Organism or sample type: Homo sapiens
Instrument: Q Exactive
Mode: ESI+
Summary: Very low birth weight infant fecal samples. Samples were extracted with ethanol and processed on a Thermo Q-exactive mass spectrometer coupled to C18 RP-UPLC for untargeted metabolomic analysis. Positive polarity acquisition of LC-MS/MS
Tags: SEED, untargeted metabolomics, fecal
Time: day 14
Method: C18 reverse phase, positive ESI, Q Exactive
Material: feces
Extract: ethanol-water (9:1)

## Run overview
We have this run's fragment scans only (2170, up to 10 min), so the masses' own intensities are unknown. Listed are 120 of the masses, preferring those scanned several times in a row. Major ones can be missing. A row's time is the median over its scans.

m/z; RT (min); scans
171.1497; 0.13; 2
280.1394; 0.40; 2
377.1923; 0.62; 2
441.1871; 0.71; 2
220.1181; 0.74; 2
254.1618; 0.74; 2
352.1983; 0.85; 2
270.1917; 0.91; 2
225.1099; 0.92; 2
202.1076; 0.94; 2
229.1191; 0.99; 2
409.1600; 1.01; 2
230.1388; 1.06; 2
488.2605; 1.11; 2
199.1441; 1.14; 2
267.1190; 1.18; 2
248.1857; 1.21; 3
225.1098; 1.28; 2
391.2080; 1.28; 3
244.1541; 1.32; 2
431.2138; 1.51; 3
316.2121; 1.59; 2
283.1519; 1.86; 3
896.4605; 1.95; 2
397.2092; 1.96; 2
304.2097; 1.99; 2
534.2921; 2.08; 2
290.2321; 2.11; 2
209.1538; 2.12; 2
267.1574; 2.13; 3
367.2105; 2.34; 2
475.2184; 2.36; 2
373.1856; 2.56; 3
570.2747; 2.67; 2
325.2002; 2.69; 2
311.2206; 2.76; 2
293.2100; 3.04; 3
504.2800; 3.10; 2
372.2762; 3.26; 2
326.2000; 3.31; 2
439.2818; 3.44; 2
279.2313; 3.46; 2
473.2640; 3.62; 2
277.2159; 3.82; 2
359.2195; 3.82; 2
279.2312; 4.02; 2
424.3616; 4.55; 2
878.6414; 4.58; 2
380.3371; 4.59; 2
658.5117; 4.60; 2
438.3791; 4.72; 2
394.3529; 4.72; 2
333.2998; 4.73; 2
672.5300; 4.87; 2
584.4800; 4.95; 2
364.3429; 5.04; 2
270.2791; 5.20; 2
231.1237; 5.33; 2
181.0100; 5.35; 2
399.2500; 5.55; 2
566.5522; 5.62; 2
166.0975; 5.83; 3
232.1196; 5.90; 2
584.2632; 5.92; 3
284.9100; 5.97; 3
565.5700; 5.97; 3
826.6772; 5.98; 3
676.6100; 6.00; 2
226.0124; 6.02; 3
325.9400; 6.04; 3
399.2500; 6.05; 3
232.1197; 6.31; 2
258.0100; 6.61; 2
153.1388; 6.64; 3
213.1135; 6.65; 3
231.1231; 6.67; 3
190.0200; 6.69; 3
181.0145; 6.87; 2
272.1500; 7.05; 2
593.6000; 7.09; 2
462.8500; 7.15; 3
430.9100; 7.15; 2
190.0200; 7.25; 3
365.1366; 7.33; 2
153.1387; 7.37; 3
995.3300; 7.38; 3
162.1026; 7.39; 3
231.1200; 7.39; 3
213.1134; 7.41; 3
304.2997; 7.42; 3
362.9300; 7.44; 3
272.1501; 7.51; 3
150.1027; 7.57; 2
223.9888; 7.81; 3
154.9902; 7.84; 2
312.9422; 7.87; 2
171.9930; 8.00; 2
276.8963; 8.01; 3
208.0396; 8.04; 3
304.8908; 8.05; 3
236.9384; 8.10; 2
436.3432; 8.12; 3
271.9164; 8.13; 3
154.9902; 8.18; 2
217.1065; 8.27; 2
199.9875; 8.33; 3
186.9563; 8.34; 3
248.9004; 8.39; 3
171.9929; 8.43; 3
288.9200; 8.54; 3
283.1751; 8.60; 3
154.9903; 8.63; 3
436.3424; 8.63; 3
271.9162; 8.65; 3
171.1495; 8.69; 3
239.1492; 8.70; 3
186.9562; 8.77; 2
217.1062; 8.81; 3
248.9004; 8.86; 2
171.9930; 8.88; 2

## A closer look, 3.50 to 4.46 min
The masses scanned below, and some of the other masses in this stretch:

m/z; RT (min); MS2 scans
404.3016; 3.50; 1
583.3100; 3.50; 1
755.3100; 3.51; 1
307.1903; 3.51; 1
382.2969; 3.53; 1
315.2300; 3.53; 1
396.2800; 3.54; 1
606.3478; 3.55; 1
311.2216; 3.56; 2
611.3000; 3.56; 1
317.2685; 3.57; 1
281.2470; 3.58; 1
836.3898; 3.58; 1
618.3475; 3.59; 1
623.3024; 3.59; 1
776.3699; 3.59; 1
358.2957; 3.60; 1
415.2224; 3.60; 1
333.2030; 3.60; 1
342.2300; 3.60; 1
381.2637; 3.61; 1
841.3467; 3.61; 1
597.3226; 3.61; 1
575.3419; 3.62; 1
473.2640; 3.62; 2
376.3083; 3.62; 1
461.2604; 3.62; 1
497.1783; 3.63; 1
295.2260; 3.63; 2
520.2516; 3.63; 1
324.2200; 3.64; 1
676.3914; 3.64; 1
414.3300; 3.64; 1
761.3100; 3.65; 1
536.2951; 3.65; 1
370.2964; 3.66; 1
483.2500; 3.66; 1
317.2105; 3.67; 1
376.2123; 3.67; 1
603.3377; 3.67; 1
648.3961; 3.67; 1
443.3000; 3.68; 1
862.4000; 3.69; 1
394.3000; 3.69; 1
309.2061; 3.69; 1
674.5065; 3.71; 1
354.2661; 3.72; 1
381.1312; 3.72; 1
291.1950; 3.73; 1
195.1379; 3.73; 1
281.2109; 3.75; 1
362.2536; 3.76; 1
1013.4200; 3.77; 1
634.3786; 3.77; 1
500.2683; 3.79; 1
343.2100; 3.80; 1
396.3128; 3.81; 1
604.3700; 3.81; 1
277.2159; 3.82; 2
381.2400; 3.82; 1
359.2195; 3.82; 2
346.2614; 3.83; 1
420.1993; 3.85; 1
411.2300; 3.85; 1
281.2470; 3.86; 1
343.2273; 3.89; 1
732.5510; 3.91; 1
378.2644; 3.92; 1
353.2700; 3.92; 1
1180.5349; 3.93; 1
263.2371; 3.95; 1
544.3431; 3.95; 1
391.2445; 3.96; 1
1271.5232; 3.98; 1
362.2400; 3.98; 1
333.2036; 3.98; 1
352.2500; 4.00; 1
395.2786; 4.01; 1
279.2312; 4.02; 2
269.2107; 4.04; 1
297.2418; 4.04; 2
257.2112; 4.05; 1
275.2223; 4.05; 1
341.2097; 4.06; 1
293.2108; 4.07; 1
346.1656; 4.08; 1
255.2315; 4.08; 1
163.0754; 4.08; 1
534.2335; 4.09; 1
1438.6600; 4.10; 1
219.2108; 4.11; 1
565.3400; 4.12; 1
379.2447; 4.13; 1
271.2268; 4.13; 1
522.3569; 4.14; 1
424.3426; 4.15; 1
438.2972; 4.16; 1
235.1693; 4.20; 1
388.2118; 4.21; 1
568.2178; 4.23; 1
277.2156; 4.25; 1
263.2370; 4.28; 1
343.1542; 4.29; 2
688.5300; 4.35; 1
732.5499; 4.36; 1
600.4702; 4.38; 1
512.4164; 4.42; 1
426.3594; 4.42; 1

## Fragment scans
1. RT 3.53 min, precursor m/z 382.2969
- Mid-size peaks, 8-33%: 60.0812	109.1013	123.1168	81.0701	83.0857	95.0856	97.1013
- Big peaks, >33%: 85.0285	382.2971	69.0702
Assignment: Composition C22H40NO4+; not identified further. Confidence 1.00.
Peaks: 60.0812 C3H10N+; 69.0702 C5H9+; 81.0701 C6H9+; 83.0857 C6H11+; 85.0285 C4H5O2+; 95.0856 C7H11+; 97.1013 C7H13+; 109.1013 C8H13+; 123.1168 C9H15+; 382.2971 precursor

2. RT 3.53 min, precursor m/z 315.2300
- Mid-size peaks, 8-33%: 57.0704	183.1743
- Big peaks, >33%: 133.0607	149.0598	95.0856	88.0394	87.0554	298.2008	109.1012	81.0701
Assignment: Small ions: 109.1012 C8H13+, 95.0856 C7H11+, 88.0394 C3H6NO2+, 87.0554 C3H7N2O+, 81.0701 C6H9+, 57.0704 C4H9+. Formula: undetermined. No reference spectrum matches.

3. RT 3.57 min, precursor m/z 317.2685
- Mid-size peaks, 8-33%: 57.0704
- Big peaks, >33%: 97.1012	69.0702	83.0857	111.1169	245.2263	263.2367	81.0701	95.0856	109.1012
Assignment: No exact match. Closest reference: Methyl 12-hydroxyoctadecanoate, CCCCCCC(O)CCCCCCCCCCC(=O)OC ([M+H]+ 315.2894), shifted by +1.9793 (+O -CH2). That gives C18H36O4 ([M+H]+). The formula is firmer than the structure.
Peaks: 57.0704 C4H9+; 69.0702 C5H9+; 81.0701 C6H9+; 83.0857 C6H11+; 95.0856 C7H11+; 97.1012 C7H13+; 109.1012 C8H13+; 111.1169 C8H15+

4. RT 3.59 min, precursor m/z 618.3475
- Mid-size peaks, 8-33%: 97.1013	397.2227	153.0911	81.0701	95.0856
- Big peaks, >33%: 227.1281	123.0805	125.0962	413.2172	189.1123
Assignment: Small ions: 97.1013 C7H13+, 95.0856 C7H11+, 81.0701 C6H9+. Tentative formulas, best first: C30H52NO12+ 0.39. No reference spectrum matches.

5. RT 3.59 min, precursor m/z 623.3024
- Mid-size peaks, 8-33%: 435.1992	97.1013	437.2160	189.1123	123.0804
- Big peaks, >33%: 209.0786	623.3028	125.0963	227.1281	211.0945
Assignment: Ion formula probably C30H48NaO12+. Confidence 0.58.
Peaks: 97.1013 C7H13+; 123.0804 C8H11O+; 125.0963 C8H13O+; 189.1123 C9H17O4+; 209.0786 C9H14NaO4+; 211.0945 C9H16NaO4+; 227.1281 C12H19O4+; 623.3028 precursor

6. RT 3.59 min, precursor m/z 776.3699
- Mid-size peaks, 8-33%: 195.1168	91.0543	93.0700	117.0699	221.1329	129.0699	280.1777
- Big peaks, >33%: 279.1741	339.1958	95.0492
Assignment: Likely formula C36H54O17 ([M+NH4]+, ion C36H58NO17+). Confidence 0.85.
Peaks: 91.0543 C7H7+; 93.0700 C7H9+; 95.0492 C6H7O+; 117.0699 C9H9+; 129.0699 C10H9+; 195.1168 C15H15+; 221.1329 C17H17+; 279.1741 C20H23O+; 339.1958 C22H27O3+

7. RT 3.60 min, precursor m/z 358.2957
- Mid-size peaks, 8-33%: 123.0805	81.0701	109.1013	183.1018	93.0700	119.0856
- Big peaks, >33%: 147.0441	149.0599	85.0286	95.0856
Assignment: Ion formula probably C20H40NO4+. This scan alone may not settle the call. Confidence 0.80.
Peaks: 81.0701 C6H9+; 85.0286 C4H5O2+; 93.0700 C7H9+; 95.0856 C7H11+; 109.1013 C8H13+; 119.0856 C9H11+; 123.0805 C8H11O+; 149.0599 C9H9O2+; 183.1018 C10H15O3+

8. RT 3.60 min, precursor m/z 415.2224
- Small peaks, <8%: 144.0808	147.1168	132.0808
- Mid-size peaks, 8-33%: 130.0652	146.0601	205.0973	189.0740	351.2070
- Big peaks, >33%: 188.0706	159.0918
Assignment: Likely formula C23H30N2O5 ([M+H]+, ion C23H31N2O5+). Confidence 0.97. Likely class: Carboxylic acids and derivatives.
Peaks: 130.0652 C9H8N+; 144.0808 C10H10N+; 146.0601 C9H8NO+; 147.1168 C11H15+; 159.0918 C10H11N2+; 188.0706 C11H10NO2+; 205.0973 C11H13N2O2+; 351.2070 C22H27N2O2+ (CH2O2 + H2O lost)

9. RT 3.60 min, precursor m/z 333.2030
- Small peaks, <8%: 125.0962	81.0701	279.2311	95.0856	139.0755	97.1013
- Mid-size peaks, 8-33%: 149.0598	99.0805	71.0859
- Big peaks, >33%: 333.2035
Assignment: Small ions: 97.1013 C7H13+, 95.0856 C7H11+, 81.0701 C6H9+, 71.0859 C5H11+. Tentative formulas, best first: C15H29N2O6+ 0.11. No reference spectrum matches.

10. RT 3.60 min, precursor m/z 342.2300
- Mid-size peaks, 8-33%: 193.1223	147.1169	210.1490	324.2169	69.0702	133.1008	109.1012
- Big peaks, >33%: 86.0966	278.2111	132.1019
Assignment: Likely formula C18H31NO5 ([M+H]+, ion C18H32NO5+). Confidence 0.92. Likely class: Carboxylic acids and derivatives.
Peaks: 69.0702 C5H9+; 86.0966 C5H12N+; 109.1012 C8H13+; 132.1019 C6H14NO2+; 133.1008 C10H13+; 147.1169 C11H15+; 193.1223 C12H17O2+; 210.1490 C12H20NO2+; 278.2111 C17H28NO2+ (CH2O2 + H2O lost); 324.2169 C18H30NO4+ (H2O lost)

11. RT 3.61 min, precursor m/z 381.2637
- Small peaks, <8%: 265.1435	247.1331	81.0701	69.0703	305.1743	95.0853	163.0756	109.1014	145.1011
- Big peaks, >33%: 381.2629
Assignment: Composition C22H37O5+; not identified further. This ion alone may not settle the call. Confidence 0.93.
Peaks: 69.0703 C5H9+; 81.0701 C6H9+; 95.0853 C7H11+; 109.1014 C8H13+; 145.1011 C11H13+; 163.0756 C10H11O2+; 265.1435 C15H21O4+; 381.2629 precursor

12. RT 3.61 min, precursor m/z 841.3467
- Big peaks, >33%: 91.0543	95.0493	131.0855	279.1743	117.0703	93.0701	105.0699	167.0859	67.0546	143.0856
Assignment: Small ions: 143.0856 C11H11+, 131.0855 C10H11+, 117.0703 C9H9+, 105.0699 C8H9+, 93.0701 C7H9+, 91.0543 C7H7+, 67.0546 C5H7+. Formula: undetermined. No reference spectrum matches.

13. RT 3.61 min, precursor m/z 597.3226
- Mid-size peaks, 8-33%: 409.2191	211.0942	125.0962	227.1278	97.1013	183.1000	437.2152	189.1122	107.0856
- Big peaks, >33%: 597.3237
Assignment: Ion formula probably C29H50NaO11+.
Peaks: 97.1013 C7H13+; 107.0856 C8H11+; 125.0962 C8H13O+; 183.1000 C8H16NaO3+; 189.1122 C9H17O4+; 211.0942 C9H16NaO4+; 227.1278 C12H19O4+; 409.2191 C20H34NaO7+; 437.2152 C21H34NaO8+; 597.3237 precursor

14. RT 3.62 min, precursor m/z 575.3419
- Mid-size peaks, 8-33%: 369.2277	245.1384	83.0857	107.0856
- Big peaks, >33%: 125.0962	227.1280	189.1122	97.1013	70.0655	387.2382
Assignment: Small ions: 107.0856 C8H11+, 97.1013 C7H13+, 83.0857 C6H11+, 70.0655 C4H8N+. Tentative formulas, best first: C30H47N4O7+ 0.09. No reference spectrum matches.

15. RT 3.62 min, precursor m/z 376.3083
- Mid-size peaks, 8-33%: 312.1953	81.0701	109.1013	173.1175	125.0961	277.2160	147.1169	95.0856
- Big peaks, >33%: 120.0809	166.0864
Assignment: Ion formula probably C20H42NO5+. This scan alone may not settle the call. Confidence 0.66.
Peaks: 81.0701 C6H9+; 95.0856 C7H11+; 109.1013 C8H13+; 125.0961 C8H13O+; 147.1169 C11H15+; 166.0864 C9H12NO2+; 173.1175 C9H17O3+; 277.2160 C18H29O2+

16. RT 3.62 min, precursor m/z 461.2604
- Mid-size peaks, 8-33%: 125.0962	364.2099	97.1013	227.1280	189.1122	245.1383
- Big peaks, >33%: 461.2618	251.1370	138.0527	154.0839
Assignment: Small ions: 97.1013 C7H13+. Formula: undetermined. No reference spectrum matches.

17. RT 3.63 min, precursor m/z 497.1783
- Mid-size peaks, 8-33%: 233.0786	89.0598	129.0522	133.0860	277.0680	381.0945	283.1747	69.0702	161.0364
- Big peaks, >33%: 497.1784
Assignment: Likely formula C25H30O9 ([M+Na]+, ion C25H30NaO9+). This scan alone may not settle the call. Confidence 0.83.
Peaks: 69.0702 C5H9+; 89.0598 C4H9O2+; 129.0522 C4H10NaO3+; 133.0860 C6H13O3+; 233.0786 C11H14NaO4+; 277.0680 C12H14NaO6+; 381.0945 C19H18NaO7+; 497.1784 precursor

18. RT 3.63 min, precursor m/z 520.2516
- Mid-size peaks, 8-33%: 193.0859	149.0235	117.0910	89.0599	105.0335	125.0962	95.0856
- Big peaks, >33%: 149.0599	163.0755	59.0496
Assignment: Ion formula probably C27H38NO9+. Confidence 0.56.
Peaks: 59.0496 C3H7O+; 89.0599 C4H9O2+; 95.0856 C7H11+; 105.0335 C7H5O+; 117.0910 C6H13O2+; 125.0962 C8H13O+; 149.0235 C8H5O3+; 149.0599 C9H9O2+; 163.0755 C10H11O2+; 193.0859 C11H13O3+

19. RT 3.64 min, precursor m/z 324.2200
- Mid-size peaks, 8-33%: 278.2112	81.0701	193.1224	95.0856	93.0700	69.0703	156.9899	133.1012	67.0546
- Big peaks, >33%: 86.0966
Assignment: Comes out with scan 10, and the two masses fit one molecule, C18H31NO5, as [M+H]+ there and [M+H-H2O]+ here. Without that clue: Small ions: 133.1012 C10H13+, 95.0856 C7H11+, 93.0700 C7H9+, 86.0966 C5H12N+, 81.0701 C6H9+, 69.0703 C5H9+, 67.0546 C5H7+. Tentative formulas, best first: C15H34NO4S+ 0.14. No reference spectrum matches.

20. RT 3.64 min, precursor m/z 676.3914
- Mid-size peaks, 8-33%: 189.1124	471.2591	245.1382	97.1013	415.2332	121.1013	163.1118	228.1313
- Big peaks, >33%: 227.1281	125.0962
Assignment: Small ions: 121.1013 C9H13+, 97.1013 C7H13+. Tentative formulas, best first: C33H58NO13+ 0.39. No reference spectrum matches.

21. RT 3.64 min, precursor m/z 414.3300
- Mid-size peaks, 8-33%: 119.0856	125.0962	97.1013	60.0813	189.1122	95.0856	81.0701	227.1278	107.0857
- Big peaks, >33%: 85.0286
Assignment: Small ions: 119.0856 C9H11+, 107.0857 C8H11+, 97.1013 C7H13+, 95.0856 C7H11+, 85.0286 C4H5O2+, 81.0701 C6H9+, 60.0813 C3H10N+. Formula: undetermined. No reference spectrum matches.

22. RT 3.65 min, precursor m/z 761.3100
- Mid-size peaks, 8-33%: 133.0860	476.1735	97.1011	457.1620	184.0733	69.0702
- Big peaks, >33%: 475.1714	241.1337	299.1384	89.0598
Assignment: Small ions: 97.1011 C7H13+, 89.0598 C4H9O2+, 69.0702 C5H9+. Formula: undetermined. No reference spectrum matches.

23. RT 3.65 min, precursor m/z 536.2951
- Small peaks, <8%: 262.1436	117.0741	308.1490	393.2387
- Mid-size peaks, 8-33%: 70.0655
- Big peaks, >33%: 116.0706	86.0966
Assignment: Small ions: 116.0706 C5H10NO2+, 86.0966 C5H12N+, 70.0655 C4H8N+. Tentative formulas, best first: C27H42N3O8+ 0.14. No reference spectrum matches.

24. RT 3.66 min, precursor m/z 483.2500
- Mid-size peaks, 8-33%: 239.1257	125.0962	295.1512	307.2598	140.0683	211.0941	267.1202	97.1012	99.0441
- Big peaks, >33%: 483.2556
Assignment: Small ions: 97.1012 C7H13+. Formula: undetermined. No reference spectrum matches.

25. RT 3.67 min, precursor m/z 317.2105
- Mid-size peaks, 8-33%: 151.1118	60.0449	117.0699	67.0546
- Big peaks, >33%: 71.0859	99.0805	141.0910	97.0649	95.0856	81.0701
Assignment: Composition C20H29O3+; not identified further. Confidence 1.00.
Peaks: 67.0546 C5H7+; 71.0859 C5H11+; 81.0701 C6H9+; 95.0856 C7H11+; 97.0649 C6H9O+; 99.0805 C6H11O+; 117.0699 C9H9+; 141.0910 C8H13O2+; 151.1118 C10H15O+

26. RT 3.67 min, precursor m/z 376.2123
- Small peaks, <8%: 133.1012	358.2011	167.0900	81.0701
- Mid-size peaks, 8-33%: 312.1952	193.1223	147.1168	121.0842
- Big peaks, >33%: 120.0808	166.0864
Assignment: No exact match. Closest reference: FA 11:1 amide of phenylalanine ([M+H]+ 332.2220), shifted by +43.9898 (+CO2). That gives C21H29NO5 ([M+H]+). The formula is firmer than the structure.
Peaks: 81.0701 C6H9+; 120.0808 C8H10N+; 166.0864 C9H12NO2+; 193.1223 C12H17O2+

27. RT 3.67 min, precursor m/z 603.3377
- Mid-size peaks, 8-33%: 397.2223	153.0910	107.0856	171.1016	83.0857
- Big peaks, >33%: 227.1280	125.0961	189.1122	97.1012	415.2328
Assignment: Ion formula probably C30H51O12+.
Peaks: 83.0857 C6H11+; 97.1012 C7H13+; 107.0856 C8H11+; 125.0961 C8H13O+; 153.0910 C9H13O2+; 171.1016 C9H15O3+; 189.1122 C9H17O4+; 227.1280 C12H19O4+; 397.2223 C21H33O7+; 415.2328 C21H35O8+

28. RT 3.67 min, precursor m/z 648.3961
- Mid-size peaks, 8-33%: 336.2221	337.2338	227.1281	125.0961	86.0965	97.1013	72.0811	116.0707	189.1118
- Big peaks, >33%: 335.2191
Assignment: Ion formula probably C32H58NO12+. This scan alone may not settle the call.

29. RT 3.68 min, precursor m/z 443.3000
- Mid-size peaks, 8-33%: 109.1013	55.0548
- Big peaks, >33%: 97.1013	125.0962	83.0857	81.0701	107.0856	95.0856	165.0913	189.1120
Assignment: Ion formula probably C24H43O7+. Confidence 0.68.
Peaks: 55.0548 C4H7+; 81.0701 C6H9+; 83.0857 C6H11+; 95.0856 C7H11+; 97.1013 C7H13+; 107.0856 C8H11+; 109.1013 C8H13+; 125.0962 C8H13O+; 165.0913 C10H13O2+; 189.1120 C9H17O4+

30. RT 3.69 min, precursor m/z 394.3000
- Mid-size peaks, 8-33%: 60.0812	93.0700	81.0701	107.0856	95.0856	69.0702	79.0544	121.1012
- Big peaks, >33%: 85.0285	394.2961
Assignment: Small ions: 121.1012 C9H13+, 107.0856 C8H11+, 95.0856 C7H11+, 93.0700 C7H9+, 85.0285 C4H5O2+, 81.0701 C6H9+, 79.0544 C6H7+, 69.0702 C5H9+, 60.0812 C3H10N+. Formula: undetermined. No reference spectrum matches.

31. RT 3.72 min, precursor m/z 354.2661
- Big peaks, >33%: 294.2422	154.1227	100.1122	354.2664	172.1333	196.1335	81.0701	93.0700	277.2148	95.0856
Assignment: Composition C20H36NO4+; not identified further. Confidence 0.98.
Peaks: 81.0701 C6H9+; 93.0700 C7H9+; 95.0856 C7H11+; 100.1122 C6H14N+; 154.1227 C9H16NO+; 172.1333 C9H18NO2+; 196.1335 C11H18NO2+; 277.2148 C18H29O2+ (C2H7NO2 lost); 294.2422 C18H32NO2+ (C2H4O2 lost); 354.2664 precursor

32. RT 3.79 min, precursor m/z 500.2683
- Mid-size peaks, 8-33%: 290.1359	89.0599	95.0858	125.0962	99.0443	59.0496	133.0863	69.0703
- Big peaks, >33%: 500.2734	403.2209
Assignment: Small ions: 133.0863 C6H13O3+, 99.0443 C5H7O2+, 95.0858 C7H11+, 89.0599 C4H9O2+, 69.0703 C5H9+, 59.0496 C3H7O+. Formula: undetermined. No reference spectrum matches.

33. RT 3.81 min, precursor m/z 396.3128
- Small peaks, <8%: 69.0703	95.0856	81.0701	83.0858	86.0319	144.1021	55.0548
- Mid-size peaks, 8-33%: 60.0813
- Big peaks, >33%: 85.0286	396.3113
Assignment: Composition C23H42NO4+; not identified further. Confidence 1.00. Likely class: Fatty Acyls.
Peaks: 60.0813 C3H10N+; 69.0703 C5H9+; 81.0701 C6H9+; 83.0858 C6H11+; 85.0286 C4H5O2+; 95.0856 C7H11+; 396.3113 precursor

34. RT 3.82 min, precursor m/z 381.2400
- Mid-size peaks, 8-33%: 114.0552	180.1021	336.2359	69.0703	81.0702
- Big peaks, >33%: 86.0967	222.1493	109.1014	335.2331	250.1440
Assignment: Likely formula C20H32N2O5 ([M+H]+, ion C20H33N2O5+). Confidence 0.85. Likely class: Carboxylic acids and derivatives.
Peaks: 69.0703 C5H9+; 81.0702 C6H9+; 86.0967 C5H12N+; 109.1014 C8H13+; 114.0552 C5H8NO2+; 180.1021 C10H14NO2+; 222.1493 C13H20NO2+; 250.1440 C14H20NO3+; 335.2331 C19H31N2O3+ (CH2O2 lost)

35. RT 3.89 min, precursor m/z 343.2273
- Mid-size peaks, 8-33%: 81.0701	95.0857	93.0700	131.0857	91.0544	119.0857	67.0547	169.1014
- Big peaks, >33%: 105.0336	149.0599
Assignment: Composition C22H31O3+; not identified further. Confidence 1.00.
Peaks: 67.0547 C5H7+; 81.0701 C6H9+; 91.0544 C7H7+; 93.0700 C7H9+; 95.0857 C7H11+; 105.0336 C7H5O+; 119.0857 C9H11+; 131.0857 C10H11+; 149.0599 C9H9O2+; 169.1014 C13H13+

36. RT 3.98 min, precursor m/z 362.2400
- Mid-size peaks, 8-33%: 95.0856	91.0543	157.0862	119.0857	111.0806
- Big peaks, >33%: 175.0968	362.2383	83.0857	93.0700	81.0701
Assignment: Small ions: 157.0862 C8H13O3+, 119.0857 C9H11+, 95.0856 C7H11+, 93.0700 C7H9+, 91.0543 C7H7+, 83.0857 C6H11+, 81.0701 C6H9+. Formula: undetermined. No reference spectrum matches. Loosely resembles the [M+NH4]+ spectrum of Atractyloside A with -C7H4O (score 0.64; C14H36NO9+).

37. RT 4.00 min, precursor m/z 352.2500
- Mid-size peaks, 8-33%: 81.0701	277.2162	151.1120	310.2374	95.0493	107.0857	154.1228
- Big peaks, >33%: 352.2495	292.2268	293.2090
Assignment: Composition C20H34NO4+; not identified further. Confidence 0.99.
Peaks: 81.0701 C6H9+; 95.0493 C6H7O+; 107.0857 C8H11+; 151.1120 C10H15O+; 154.1228 C9H16NO+; 277.2162 C18H29O2+ (C2H5NO2 lost); 292.2268 C18H30NO2+ (C2H4O2 lost); 310.2374 C18H32NO3+ (C2H2O lost); 352.2495 precursor

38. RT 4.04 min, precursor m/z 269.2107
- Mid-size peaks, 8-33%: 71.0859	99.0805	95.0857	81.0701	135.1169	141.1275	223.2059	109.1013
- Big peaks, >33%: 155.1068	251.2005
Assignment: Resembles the [M+H-H2O]+ spectrum of 8-hydroxy-8-(3-octyloxiran-2-yl)octanoic acid (CCCCCCCCC1OC1C(O)CCCCCCC(=O)O, m/z 297.2424); the precursor differs by -C2H4. Ion formula C16H29O3+. The formula is firmer than the structure.
Peaks: 71.0859 C5H11+; 81.0701 C6H9+; 95.0857 C7H11+; 109.1013 C8H13+; 135.1169 C10H15+; 141.1275 C9H17O+; 155.1068 C9H15O2+; 223.2059 C15H27O+ (CH2O2 lost); 251.2005 C16H27O2+ (H2O lost)

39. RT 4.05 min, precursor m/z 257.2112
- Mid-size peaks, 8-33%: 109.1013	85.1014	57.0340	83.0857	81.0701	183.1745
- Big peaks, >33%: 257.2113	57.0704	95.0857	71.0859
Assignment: Composition C15H29O3+; not identified further. Confidence 1.00. Likely class: Glycerolipids.
Peaks: 57.0340 C3H5O+; 57.0704 C4H9+; 71.0859 C5H11+; 81.0701 C6H9+; 83.0857 C6H11+; 85.1014 C6H13+; 95.0857 C7H11+; 109.1013 C8H13+; 183.1745 C12H23O+ (C3H6O2 lost); 257.2113 precursor

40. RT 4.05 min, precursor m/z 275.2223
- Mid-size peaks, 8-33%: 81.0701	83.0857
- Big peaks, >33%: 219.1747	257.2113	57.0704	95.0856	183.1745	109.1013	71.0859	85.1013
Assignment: Composition C15H31O4+; not identified further. Confidence 1.00. Likely class: Glycerolipids.
Peaks: 57.0704 C4H9+; 71.0859 C5H11+; 81.0701 C6H9+; 83.0857 C6H11+; 85.1013 C6H13+; 95.0856 C7H11+; 109.1013 C8H13+; 183.1745 C12H23O+ (C3H8O3 lost); 257.2113 C15H29O3+ (H2O lost)

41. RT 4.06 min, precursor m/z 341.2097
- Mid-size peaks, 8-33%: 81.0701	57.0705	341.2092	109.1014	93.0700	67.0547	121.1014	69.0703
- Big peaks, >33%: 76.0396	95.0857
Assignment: Small ions: 121.1014 C9H13+, 109.1014 C8H13+, 95.0857 C7H11+, 93.0700 C7H9+, 81.0701 C6H9+, 76.0396 C2H6NO2+, 69.0703 C5H9+, 67.0547 C5H7+, 57.0705 C4H9+. Formula: undetermined. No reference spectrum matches.

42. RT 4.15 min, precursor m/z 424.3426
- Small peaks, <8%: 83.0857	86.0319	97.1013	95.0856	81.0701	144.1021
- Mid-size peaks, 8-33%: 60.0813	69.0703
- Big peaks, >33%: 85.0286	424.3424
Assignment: Composition C25H46NO4+; not identified further. Confidence 1.00. Likely class: Fatty Acyls.
Peaks: 60.0813 C3H10N+; 69.0703 C5H9+; 83.0857 C6H11+; 85.0286 C4H5O2+; 424.3424 precursor

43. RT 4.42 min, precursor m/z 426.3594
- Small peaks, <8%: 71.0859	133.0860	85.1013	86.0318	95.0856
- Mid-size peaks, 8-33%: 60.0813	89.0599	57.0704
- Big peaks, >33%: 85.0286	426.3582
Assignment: Composition C25H48NO4+; not identified further. Confidence 1.00. Likely class: Fatty Acyls.
Peaks: 57.0704 C4H9+; 60.0813 C3H10N+; 71.0859 C5H11+; 85.0286 C4H5O2+; 85.1013 C6H13+; 426.3582 precursor

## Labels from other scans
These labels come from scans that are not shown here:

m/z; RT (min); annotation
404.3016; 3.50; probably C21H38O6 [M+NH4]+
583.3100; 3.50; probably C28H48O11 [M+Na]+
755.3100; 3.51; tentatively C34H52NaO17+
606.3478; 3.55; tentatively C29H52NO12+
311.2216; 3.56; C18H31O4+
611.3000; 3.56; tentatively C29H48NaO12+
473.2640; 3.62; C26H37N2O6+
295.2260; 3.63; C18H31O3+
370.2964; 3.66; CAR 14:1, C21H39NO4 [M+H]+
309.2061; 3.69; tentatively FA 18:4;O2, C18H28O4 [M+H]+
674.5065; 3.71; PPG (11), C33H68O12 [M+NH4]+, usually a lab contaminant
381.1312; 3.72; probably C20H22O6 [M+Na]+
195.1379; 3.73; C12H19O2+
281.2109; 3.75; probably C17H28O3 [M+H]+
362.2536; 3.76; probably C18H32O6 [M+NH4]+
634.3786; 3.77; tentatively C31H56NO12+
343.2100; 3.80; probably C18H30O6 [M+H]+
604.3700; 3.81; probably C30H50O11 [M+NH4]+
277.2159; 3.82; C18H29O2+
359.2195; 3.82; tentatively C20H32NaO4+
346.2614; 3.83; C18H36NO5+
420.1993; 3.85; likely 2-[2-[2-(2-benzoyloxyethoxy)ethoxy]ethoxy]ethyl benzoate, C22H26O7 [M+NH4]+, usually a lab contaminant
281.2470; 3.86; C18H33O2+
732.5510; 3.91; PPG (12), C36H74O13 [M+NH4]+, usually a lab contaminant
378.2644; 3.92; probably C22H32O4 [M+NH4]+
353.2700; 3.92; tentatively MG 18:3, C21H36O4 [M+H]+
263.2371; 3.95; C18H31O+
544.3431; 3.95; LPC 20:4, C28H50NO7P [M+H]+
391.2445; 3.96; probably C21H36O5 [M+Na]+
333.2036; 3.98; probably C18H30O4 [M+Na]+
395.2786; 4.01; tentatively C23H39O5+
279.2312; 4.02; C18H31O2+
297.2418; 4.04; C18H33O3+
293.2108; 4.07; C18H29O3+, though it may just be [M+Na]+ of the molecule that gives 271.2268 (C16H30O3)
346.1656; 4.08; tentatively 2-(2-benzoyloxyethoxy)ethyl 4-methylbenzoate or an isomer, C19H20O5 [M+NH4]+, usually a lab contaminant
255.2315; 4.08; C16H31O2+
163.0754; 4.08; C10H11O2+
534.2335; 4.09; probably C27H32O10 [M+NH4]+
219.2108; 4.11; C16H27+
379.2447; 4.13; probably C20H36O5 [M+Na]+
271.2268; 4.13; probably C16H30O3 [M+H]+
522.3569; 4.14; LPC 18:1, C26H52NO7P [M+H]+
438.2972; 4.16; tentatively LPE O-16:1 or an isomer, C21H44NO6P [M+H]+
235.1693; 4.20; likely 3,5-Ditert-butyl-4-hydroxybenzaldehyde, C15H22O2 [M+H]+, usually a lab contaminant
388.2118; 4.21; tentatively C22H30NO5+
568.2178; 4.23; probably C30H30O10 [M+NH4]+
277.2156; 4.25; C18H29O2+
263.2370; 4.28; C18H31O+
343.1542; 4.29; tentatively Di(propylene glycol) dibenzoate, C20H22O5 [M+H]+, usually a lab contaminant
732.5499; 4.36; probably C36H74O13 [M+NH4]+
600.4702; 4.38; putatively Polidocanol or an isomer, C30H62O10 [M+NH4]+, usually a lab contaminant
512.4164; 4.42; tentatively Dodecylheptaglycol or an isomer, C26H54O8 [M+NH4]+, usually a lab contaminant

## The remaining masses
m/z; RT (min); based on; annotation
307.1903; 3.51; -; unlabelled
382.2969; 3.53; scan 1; C22H40NO4+
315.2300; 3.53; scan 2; unlabelled
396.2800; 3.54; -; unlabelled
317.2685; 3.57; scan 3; probably C18H36O4 [M+H]+
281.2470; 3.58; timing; probably [M+H-2H2O]+ of the molecule that gives 317.2685 (C18H36O4)
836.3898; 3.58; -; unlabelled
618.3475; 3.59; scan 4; unlabelled
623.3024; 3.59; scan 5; tentatively C30H48NaO12+
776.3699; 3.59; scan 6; probably C36H54O17 [M+NH4]+
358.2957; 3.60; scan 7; tentatively C20H40NO4+
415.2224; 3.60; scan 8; probably C23H30N2O5 [M+H]+
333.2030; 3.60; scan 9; unlabelled
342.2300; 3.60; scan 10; probably C18H31NO5 [M+H]+
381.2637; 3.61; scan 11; probably C22H37O5+
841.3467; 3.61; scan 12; unlabelled
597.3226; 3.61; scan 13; tentatively C29H50NaO11+
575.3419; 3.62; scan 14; unlabelled
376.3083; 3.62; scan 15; tentatively C20H42NO5+
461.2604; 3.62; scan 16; unlabelled
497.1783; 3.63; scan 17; probably C25H30O9 [M+Na]+
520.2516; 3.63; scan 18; tentatively C27H38NO9+
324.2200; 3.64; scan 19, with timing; probably [M+H-H2O]+ of the molecule that gives 342.2300 (C18H31NO5)
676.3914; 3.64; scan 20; unlabelled
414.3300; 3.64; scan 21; unlabelled
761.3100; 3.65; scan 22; unlabelled
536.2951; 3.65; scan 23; unlabelled
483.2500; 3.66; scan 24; unlabelled
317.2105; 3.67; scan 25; C20H29O3+
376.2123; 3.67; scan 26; probably C21H29NO5 [M+H]+
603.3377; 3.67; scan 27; tentatively C30H51O12+
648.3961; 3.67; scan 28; tentatively C32H58NO12+
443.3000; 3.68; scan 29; tentatively C24H43O7+
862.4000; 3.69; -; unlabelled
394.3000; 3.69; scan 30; unlabelled
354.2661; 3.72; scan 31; C20H36NO4+
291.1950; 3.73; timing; probably [M+H-H2O]+ of the molecule that gives 309.2061 (tentatively FA 18:4;O2)
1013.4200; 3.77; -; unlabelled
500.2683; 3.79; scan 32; unlabelled
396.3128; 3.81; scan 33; C23H42NO4+
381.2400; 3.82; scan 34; probably C20H32N2O5 [M+H]+
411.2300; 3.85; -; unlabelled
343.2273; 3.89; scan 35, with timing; probably [M+H-H2O]+ of the molecule that gives 378.2644 (C22H32O4)
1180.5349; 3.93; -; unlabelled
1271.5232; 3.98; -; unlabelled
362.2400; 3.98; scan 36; unlabelled
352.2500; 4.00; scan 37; C20H34NO4+
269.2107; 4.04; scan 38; C16H29O3+
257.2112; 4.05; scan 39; C15H29O3+
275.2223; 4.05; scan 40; C15H31O4+
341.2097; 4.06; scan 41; unlabelled
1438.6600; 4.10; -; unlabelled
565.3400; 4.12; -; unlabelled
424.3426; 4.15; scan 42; C25H46NO4+
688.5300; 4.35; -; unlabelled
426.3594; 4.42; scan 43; C25H48NO4+

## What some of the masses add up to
- At 3.57 min, 2 masses probably come from one molecule, C18H36O4: 317.2685 [M+H]+ and 281.2470 [M+H-2H2O]+.
- At 3.60 min, 2 masses probably come from one molecule, C18H31NO5: 342.2300 [M+H]+ and 324.2200 [M+H-H2O]+.
- At 3.69 min, 2 masses probably come from one molecule, tentatively FA 18:4;O2 (C18H28O4): 309.2061 [M+H]+ and 291.1950 [M+H-H2O]+.
- At 3.92 min, 2 masses probably come from one molecule, C22H32O4: 378.2644 [M+NH4]+ and 343.2273 [M+H-H2O]+.